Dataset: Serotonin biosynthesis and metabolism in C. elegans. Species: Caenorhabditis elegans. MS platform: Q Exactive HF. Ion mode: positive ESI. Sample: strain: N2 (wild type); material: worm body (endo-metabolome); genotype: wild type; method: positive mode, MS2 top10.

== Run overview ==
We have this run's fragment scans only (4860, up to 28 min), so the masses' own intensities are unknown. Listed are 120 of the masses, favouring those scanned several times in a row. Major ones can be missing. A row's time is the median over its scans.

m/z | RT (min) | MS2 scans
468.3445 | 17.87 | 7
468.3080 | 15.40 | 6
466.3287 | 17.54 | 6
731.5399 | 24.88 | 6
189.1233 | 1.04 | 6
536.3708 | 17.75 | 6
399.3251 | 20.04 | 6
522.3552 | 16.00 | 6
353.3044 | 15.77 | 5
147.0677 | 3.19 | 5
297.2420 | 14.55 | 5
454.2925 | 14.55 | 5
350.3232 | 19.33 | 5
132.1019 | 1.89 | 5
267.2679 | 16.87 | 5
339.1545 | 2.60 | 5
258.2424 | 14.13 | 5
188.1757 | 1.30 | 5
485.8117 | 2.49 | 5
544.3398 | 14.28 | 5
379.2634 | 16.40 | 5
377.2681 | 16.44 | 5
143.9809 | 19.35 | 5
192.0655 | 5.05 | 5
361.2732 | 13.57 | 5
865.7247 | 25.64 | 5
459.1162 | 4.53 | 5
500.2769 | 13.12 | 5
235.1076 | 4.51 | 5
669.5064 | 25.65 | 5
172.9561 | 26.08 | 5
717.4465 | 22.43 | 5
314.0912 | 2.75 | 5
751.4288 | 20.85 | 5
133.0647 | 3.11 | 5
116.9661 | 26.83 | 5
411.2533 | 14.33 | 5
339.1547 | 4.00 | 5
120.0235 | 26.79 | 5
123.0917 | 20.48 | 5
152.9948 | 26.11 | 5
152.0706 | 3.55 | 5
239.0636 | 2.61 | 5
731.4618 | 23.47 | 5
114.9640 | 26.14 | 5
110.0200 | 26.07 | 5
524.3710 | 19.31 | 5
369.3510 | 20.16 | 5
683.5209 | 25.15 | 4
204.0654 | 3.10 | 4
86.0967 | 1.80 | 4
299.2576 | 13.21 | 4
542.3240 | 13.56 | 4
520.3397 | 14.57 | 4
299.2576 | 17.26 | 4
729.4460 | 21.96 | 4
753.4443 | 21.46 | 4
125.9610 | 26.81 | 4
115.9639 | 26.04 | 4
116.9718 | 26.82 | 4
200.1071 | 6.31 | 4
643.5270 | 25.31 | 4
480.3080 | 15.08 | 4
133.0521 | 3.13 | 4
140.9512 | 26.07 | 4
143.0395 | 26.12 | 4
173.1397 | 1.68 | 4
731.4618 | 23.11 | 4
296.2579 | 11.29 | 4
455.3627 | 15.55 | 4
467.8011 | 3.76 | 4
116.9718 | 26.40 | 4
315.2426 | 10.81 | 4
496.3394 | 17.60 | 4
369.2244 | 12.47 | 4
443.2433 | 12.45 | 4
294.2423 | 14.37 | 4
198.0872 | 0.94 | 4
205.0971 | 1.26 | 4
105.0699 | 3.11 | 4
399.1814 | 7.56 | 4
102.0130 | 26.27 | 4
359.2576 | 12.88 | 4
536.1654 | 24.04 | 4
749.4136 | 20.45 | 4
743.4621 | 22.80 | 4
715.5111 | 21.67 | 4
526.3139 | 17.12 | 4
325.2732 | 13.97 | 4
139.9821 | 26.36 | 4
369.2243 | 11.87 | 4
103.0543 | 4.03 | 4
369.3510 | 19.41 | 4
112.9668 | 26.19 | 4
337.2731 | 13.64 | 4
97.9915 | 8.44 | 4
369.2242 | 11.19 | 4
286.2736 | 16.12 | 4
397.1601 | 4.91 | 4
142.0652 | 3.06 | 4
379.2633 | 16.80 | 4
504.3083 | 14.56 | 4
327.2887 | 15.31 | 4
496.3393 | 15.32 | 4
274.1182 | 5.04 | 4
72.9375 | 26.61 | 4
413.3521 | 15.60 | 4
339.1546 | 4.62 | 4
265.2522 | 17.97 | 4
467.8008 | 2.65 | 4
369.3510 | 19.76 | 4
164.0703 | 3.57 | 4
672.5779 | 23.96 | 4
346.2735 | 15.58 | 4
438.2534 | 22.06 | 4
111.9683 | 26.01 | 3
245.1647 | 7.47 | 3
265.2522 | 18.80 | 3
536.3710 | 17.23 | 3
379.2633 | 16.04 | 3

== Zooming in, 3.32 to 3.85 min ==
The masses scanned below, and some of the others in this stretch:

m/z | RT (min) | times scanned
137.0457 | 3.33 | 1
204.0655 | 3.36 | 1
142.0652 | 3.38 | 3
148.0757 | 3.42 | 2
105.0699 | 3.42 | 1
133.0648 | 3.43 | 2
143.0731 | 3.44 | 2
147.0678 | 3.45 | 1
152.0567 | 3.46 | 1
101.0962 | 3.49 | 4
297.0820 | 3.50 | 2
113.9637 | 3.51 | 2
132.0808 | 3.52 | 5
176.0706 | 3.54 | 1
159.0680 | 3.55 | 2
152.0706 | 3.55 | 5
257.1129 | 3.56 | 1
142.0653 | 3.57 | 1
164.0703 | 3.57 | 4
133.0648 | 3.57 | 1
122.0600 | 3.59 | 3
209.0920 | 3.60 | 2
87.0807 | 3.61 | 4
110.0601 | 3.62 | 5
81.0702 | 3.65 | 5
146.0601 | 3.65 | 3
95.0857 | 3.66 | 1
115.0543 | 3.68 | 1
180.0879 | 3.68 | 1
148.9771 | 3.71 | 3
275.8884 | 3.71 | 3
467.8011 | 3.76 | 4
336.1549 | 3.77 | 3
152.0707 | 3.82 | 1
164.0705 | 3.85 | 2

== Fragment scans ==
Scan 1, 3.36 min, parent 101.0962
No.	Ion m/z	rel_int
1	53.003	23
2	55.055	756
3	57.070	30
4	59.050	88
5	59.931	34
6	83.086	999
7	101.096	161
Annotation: Ion C6H13O+, likely [M+H]+ of C6H12O; structure open.
Peak assignments: m/z 55.055 C4H7+; m/z 59.050 C3H7O+; m/z 83.086 C6H11+; m/z 101.096 precursor

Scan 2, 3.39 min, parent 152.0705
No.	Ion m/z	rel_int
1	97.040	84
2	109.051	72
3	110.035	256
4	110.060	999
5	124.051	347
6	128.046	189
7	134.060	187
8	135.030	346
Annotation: Tentatively Acetaminophen, CC(=O)Nc1ccc(O)cc1 (C8H9NO2, [M+H]+).
Chance of each structure for C8H9NO2 [M+H]+: Acetaminophen, CC(=O)Nc1ccc(O)cc1 (56%); 1-(5-amino-2-hydroxyphenyl)ethanone, CC(=O)c1cc(N)ccc1O (4%); 2-Acetamidophenol, CC(=O)Nc1ccccc1O (4%); none of these (36%)
Peak assignments: m/z 110.060 C6H8NO+; m/z 134.060 C8H8NO+

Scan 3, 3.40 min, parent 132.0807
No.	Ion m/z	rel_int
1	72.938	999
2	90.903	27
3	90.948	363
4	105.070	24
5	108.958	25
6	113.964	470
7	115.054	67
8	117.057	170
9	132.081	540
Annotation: Ion formula probably C9H10N+. Some main peaks are unassigned, so the spectrum may be mixed.

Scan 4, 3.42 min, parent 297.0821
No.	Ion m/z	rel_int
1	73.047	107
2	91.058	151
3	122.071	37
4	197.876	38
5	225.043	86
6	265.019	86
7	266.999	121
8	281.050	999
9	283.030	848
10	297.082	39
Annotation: Reads as iron adduct ion (FeC10H25O4S+).

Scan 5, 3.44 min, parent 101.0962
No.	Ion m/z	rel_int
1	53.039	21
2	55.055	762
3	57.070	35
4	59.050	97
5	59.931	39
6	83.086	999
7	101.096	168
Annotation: Ion C6H13O+, likely [M+H]+ of C6H12O; structure open.
Peak assignments: m/z 55.055 C4H7+; m/z 59.050 C3H7O+; m/z 83.086 C6H11+; m/z 101.096 precursor

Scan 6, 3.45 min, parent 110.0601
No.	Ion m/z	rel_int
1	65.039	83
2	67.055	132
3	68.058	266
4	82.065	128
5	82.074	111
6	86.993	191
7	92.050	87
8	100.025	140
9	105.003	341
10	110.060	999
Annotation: Ion C6H8NO+, likely [M+H]+ of C6H7NO; structure open.

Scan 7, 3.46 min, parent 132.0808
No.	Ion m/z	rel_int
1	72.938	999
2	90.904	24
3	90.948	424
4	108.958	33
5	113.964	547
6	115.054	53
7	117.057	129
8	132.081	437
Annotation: Ion formula probably C9H10N+. Some main peaks are unassigned, so the spectrum may be mixed.

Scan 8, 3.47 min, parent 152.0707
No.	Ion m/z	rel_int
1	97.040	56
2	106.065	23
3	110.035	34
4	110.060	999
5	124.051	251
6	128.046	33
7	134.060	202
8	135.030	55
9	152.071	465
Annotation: Tentatively Acetaminophen, CC(=O)Nc1ccc(O)cc1 (C8H9NO2, [M+H]+).
Chance of each structure for C8H9NO2 [M+H]+: Acetaminophen, CC(=O)Nc1ccc(O)cc1 (57%); 1-(5-amino-2-hydroxyphenyl)ethanone, CC(=O)c1cc(N)ccc1O (4%); 2-Acetamidophenol, CC(=O)Nc1ccccc1O (4%); none of these (35%)
Peak assignments: m/z 110.060 C6H8NO+; m/z 134.060 C8H8NO+; m/z 152.071 precursor

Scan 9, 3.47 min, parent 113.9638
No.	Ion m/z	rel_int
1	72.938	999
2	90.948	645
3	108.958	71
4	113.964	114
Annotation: Reads as iron adduct ion (FeC2H4NO+).

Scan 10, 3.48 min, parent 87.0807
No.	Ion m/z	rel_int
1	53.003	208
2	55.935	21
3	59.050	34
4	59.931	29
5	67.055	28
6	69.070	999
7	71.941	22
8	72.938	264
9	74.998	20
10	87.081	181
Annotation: Ion C5H11O+, likely [M+H]+ of C5H10O; structure open. Likely class: Organooxygen compounds.
Chance of each structure for C5H10O [M+H]+: Cyclopentanol, OC1CCCC1 (20%); 2-methyl-3-buten-2-ol, C=CC(C)(C)O (5%); none of these (75%)
Peak assignments: m/z 69.070 C5H9+; m/z 87.081 precursor

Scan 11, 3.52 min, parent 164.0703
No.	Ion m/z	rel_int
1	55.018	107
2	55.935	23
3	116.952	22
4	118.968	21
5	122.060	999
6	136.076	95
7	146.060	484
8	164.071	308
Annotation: Ion formula C9H10NO2+; adduct and structure open.
Peak assignments: m/z 55.018 C3H3O+; m/z 122.060 C7H8NO+; m/z 136.076 C8H10NO+; m/z 146.060 C9H8NO+; m/z 164.071 precursor

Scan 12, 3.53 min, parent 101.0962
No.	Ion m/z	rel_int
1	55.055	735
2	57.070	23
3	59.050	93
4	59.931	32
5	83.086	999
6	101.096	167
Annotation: Ion C6H13O+, likely [M+H]+ of C6H12O; structure open.
Peak assignments: m/z 55.055 C4H7+; m/z 59.050 C3H7O+; m/z 83.086 C6H11+; m/z 101.096 precursor

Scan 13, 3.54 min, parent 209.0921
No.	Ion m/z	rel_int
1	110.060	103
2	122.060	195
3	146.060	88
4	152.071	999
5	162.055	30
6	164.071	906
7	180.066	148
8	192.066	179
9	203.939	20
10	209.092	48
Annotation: Ion formula C10H13N2O3+; adduct and structure open.
Chance of each structure for C10H12N2O3 [M+H]+: Formyl-5-hydroxykynurenamine, NCCC(=O)c1cc(O)ccc1NC=O (25%); none of these (75%)
Peak assignments: m/z 110.060 C6H8NO+; m/z 122.060 C7H8NO+; m/z 146.060 C9H8NO+; m/z 152.071 C8H10NO2+; m/z 164.071 C9H10NO2+; m/z 180.066 C9H10NO3+; m/z 192.066 C10H10NO3+; m/z 209.092 precursor

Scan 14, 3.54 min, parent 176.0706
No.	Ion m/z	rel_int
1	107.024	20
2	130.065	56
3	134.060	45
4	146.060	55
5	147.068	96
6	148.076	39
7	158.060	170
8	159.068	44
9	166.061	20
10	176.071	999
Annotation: Ion formula C10H10NO2+; adduct and structure open.
Peak assignments: m/z 130.065 C9H8N+; m/z 134.060 C8H8NO+; m/z 146.060 C9H8NO+; m/z 147.068 C9H9NO+•; m/z 148.076 C9H10NO+; m/z 158.060 C10H8NO+; m/z 159.068 C10H9NO+•; m/z 176.071 precursor

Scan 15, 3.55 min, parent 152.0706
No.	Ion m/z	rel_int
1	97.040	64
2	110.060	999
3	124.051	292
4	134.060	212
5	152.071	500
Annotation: Ion C8H10NO2+, likely [M+H]+ of C8H9NO2; structure open.
Chance of each structure for C8H9NO2 [M+H]+: Acetaminophen, CC(=O)Nc1ccc(O)cc1 (29%); 1-(5-amino-2-hydroxyphenyl)ethanone, CC(=O)c1cc(N)ccc1O (4%); 2-Acetamidophenol, CC(=O)Nc1ccccc1O (4%); none of these (63%)
Peak assignments: m/z 110.060 C6H8NO+; m/z 134.060 C8H8NO+; m/z 152.071 precursor

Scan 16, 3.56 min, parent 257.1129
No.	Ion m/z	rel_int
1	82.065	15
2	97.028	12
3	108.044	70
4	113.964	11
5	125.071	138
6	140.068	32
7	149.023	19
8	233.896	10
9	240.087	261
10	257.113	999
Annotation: Tentatively 1-(beta-Ribofuranosyl)-1,4-dihydronicotinamide, NC(=O)C1=CN(C2OC(CO)C(O)C2O)C=CC1 (C11H16N2O5, [M+H]+).
Chance of each structure for C11H16N2O5 [M+H]+: 1-(beta-Ribofuranosyl)-1,4-dihydronicotinamide, NC(=O)C1=CN(C2OC(CO)C(O)C2O)C=CC1 (58%); NC(=O)C1=CN(C2(O)COC(CO)C2O)C=CC1 (3%); none of these (39%)
Peak assignments: m/z 82.065 C5H8N+; m/z 97.028 C5H5O2+; m/z 108.044 C6H6NO+; m/z 125.071 C6H9N2O+; m/z 149.023 C8H5O3+; m/z 240.087 C11H14NO5+; m/z 257.113 precursor

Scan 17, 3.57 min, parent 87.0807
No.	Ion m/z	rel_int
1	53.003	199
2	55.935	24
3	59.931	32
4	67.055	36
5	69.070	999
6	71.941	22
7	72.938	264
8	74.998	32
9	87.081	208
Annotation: Ion C5H11O+, likely [M+H]+ of C5H10O; structure open. Likely class: Organooxygen compounds.
Chance of each structure for C5H10O [M+H]+: Cyclopentanol, OC1CCCC1 (20%); 2-methyl-3-buten-2-ol, C=CC(C)(C)O (5%); none of these (75%)
Peak assignments: m/z 69.070 C5H9+; m/z 87.081 precursor

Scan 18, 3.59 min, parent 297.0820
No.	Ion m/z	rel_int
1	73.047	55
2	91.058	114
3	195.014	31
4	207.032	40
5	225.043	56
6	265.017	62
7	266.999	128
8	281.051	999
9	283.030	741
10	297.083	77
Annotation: Reads as iron adduct ion (FeC10H25O4S+).

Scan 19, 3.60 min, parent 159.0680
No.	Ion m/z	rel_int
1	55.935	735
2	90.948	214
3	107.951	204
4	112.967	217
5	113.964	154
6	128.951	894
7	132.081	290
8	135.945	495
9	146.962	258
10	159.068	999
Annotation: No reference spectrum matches. Formula: undetermined.

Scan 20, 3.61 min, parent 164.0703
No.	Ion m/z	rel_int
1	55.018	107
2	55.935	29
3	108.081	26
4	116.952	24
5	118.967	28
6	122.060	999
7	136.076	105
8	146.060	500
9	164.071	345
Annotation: Ion formula C9H10NO2+; adduct and structure open.
Peak assignments: m/z 55.018 C3H3O+; m/z 122.060 C7H8NO+; m/z 136.076 C8H10NO+; m/z 146.060 C9H8NO+; m/z 164.071 precursor

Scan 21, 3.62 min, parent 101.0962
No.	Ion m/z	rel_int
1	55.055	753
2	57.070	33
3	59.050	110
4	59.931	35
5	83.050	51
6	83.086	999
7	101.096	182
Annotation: Ion C6H13O+, likely [M+H]+ of C6H12O; structure open.
Peak assignments: m/z 55.055 C4H7+; m/z 59.050 C3H7O+; m/z 83.086 C6H11+; m/z 101.096 precursor

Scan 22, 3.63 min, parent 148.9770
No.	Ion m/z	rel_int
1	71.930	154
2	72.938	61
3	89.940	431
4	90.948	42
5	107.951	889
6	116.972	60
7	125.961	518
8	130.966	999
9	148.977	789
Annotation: Reads as inorganic or metal-containing ion.

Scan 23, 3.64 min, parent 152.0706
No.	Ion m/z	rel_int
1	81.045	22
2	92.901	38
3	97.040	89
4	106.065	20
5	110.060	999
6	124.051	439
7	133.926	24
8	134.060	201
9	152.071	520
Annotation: Ion C8H10NO2+, likely [M+H]+ of C8H9NO2; structure open.
Chance of each structure for C8H9NO2 [M+H]+: Acetaminophen, CC(=O)Nc1ccc(O)cc1 (29%); 1-(5-amino-2-hydroxyphenyl)ethanone, CC(=O)c1cc(N)ccc1O (4%); 2-Acetamidophenol, CC(=O)Nc1ccccc1O (4%); none of these (63%)
Peak assignments: m/z 110.060 C6H8NO+; m/z 134.060 C8H8NO+; m/z 152.071 precursor

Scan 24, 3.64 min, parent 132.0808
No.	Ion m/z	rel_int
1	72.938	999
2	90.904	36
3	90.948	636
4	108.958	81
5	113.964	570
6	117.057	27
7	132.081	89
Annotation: Ion formula probably C9H10N+. Some main peaks are unassigned, so the spectrum may be mixed.

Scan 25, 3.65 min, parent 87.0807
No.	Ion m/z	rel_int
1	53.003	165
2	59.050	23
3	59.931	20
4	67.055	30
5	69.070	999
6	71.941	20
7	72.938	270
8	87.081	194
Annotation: Ion C5H11O+, likely [M+H]+ of C5H10O; structure open. Likely class: Organooxygen compounds.
Chance of each structure for C5H10O [M+H]+: Cyclopentanol, OC1CCCC1 (20%); 2-methyl-3-buten-2-ol, C=CC(C)(C)O (5%); none of these (75%)
Peak assignments: m/z 69.070 C5H9+; m/z 87.081 precursor

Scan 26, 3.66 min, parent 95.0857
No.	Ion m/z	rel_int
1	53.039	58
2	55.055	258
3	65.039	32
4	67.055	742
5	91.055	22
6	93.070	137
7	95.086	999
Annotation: Ion formula C7H11+; adduct and structure open.
Peak assignments: m/z 53.039 C4H5+; m/z 55.055 C4H7+; m/z 65.039 C5H5+; m/z 67.055 C5H7+; m/z 95.086 precursor

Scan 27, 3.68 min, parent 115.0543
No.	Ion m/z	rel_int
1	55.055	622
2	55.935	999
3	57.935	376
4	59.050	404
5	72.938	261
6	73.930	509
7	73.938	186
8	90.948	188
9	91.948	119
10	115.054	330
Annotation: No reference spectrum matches. Formula: undetermined.

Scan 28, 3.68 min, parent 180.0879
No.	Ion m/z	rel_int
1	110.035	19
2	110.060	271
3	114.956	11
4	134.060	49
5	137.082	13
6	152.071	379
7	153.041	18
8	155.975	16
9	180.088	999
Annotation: Ion formula probably C7H10N5O+. The call may need more than this one scan.

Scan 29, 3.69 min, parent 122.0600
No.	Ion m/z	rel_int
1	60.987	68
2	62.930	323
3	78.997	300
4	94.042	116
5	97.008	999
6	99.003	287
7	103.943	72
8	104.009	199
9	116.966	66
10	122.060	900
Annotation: Ion formula C7H8NO+; adduct and structure open. Possibly formed in the source.

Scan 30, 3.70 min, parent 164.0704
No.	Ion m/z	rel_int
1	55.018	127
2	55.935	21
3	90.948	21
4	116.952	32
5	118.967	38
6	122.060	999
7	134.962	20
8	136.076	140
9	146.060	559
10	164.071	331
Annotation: Ion formula C9H10NO2+; adduct and structure open.
Peak assignments: m/z 55.018 C3H3O+; m/z 122.060 C7H8NO+; m/z 136.076 C8H10NO+; m/z 146.060 C9H8NO+; m/z 164.071 precursor

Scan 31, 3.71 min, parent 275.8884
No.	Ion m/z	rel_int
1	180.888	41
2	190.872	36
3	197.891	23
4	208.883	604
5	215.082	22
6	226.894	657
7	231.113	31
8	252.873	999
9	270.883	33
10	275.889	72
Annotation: Reads as inorganic or metal-containing ion.

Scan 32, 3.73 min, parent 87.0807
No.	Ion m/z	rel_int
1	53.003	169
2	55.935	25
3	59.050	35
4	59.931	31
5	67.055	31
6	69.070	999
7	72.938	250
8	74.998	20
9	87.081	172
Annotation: Ion C5H11O+, likely [M+H]+ of C5H10O; structure open. Likely class: Organooxygen compounds.
Chance of each structure for C5H10O [M+H]+: Cyclopentanol, OC1CCCC1 (20%); 2-methyl-3-buten-2-ol, C=CC(C)(C)O (5%); none of these (75%)
Peak assignments: m/z 69.070 C5H9+; m/z 87.081 precursor

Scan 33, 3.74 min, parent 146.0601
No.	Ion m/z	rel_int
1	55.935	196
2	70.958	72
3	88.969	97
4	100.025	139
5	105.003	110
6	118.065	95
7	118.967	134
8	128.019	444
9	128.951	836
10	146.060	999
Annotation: Ion formula probably C9H8NO+. Some main peaks are unassigned, so the spectrum may be mixed.

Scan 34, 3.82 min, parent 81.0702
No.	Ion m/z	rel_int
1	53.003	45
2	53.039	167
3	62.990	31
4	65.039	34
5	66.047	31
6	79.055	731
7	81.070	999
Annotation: Ion formula C6H9+; adduct and structure open.

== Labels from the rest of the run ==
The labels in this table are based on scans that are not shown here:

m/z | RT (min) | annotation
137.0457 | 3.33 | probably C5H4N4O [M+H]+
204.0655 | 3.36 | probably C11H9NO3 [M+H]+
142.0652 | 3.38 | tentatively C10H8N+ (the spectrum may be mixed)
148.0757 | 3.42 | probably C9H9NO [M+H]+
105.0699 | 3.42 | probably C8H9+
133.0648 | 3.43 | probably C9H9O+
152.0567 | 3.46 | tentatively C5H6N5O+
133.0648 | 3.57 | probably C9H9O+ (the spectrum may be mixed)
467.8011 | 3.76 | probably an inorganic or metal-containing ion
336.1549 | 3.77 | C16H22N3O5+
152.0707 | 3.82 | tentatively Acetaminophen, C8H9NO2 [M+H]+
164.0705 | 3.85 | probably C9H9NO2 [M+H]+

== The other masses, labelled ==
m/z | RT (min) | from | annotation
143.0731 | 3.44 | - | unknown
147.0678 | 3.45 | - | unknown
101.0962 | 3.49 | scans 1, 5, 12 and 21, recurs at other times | probably C6H12O [M+H]+ (perhaps background, or a peak's tail)
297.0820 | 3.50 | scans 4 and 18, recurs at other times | probably an iron adduct ion (perhaps background, or a peak's tail)
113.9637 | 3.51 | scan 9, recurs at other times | probably an iron adduct ion (perhaps background, or a peak's tail)
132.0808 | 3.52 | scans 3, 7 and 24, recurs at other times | tentatively C9H10N+ (the spectrum may be mixed) (perhaps background, or a peak's tail)
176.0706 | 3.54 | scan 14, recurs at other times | C10H10NO2+ (perhaps background, or a peak's tail)
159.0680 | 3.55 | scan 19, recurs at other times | unknown (perhaps background, or a peak's tail)
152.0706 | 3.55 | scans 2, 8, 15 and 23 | tentatively Acetaminophen, C8H9NO2 [M+H]+
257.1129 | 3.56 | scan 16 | tentatively 1-(beta-Ribofuranosyl)-1,4-dihydronicotinamide, C11H16N2O5 [M+H]+
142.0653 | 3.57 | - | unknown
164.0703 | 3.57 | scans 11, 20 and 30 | C9H10NO2+
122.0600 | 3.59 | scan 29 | probably C7H8NO+
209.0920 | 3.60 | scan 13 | C10H13N2O3+
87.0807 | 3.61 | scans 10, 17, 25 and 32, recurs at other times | probably C5H10O [M+H]+ (perhaps background, or a peak's tail)
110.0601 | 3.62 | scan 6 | probably C6H7NO [M+H]+
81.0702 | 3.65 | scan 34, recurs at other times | probably C6H9+ (perhaps background, or a peak's tail)
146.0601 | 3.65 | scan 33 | tentatively C9H8NO+ (the spectrum may be mixed)
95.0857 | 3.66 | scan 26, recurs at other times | C7H11+ (perhaps background, or a peak's tail)
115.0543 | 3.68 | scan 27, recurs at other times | unknown (perhaps background, or a peak's tail)
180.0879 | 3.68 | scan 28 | tentatively C7H10N5O+
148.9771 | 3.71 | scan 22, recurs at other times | probably an inorganic or metal-containing ion (perhaps background, or a peak's tail)
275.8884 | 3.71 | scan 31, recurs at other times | probably an inorganic or metal-containing ion (perhaps background, or a peak's tail)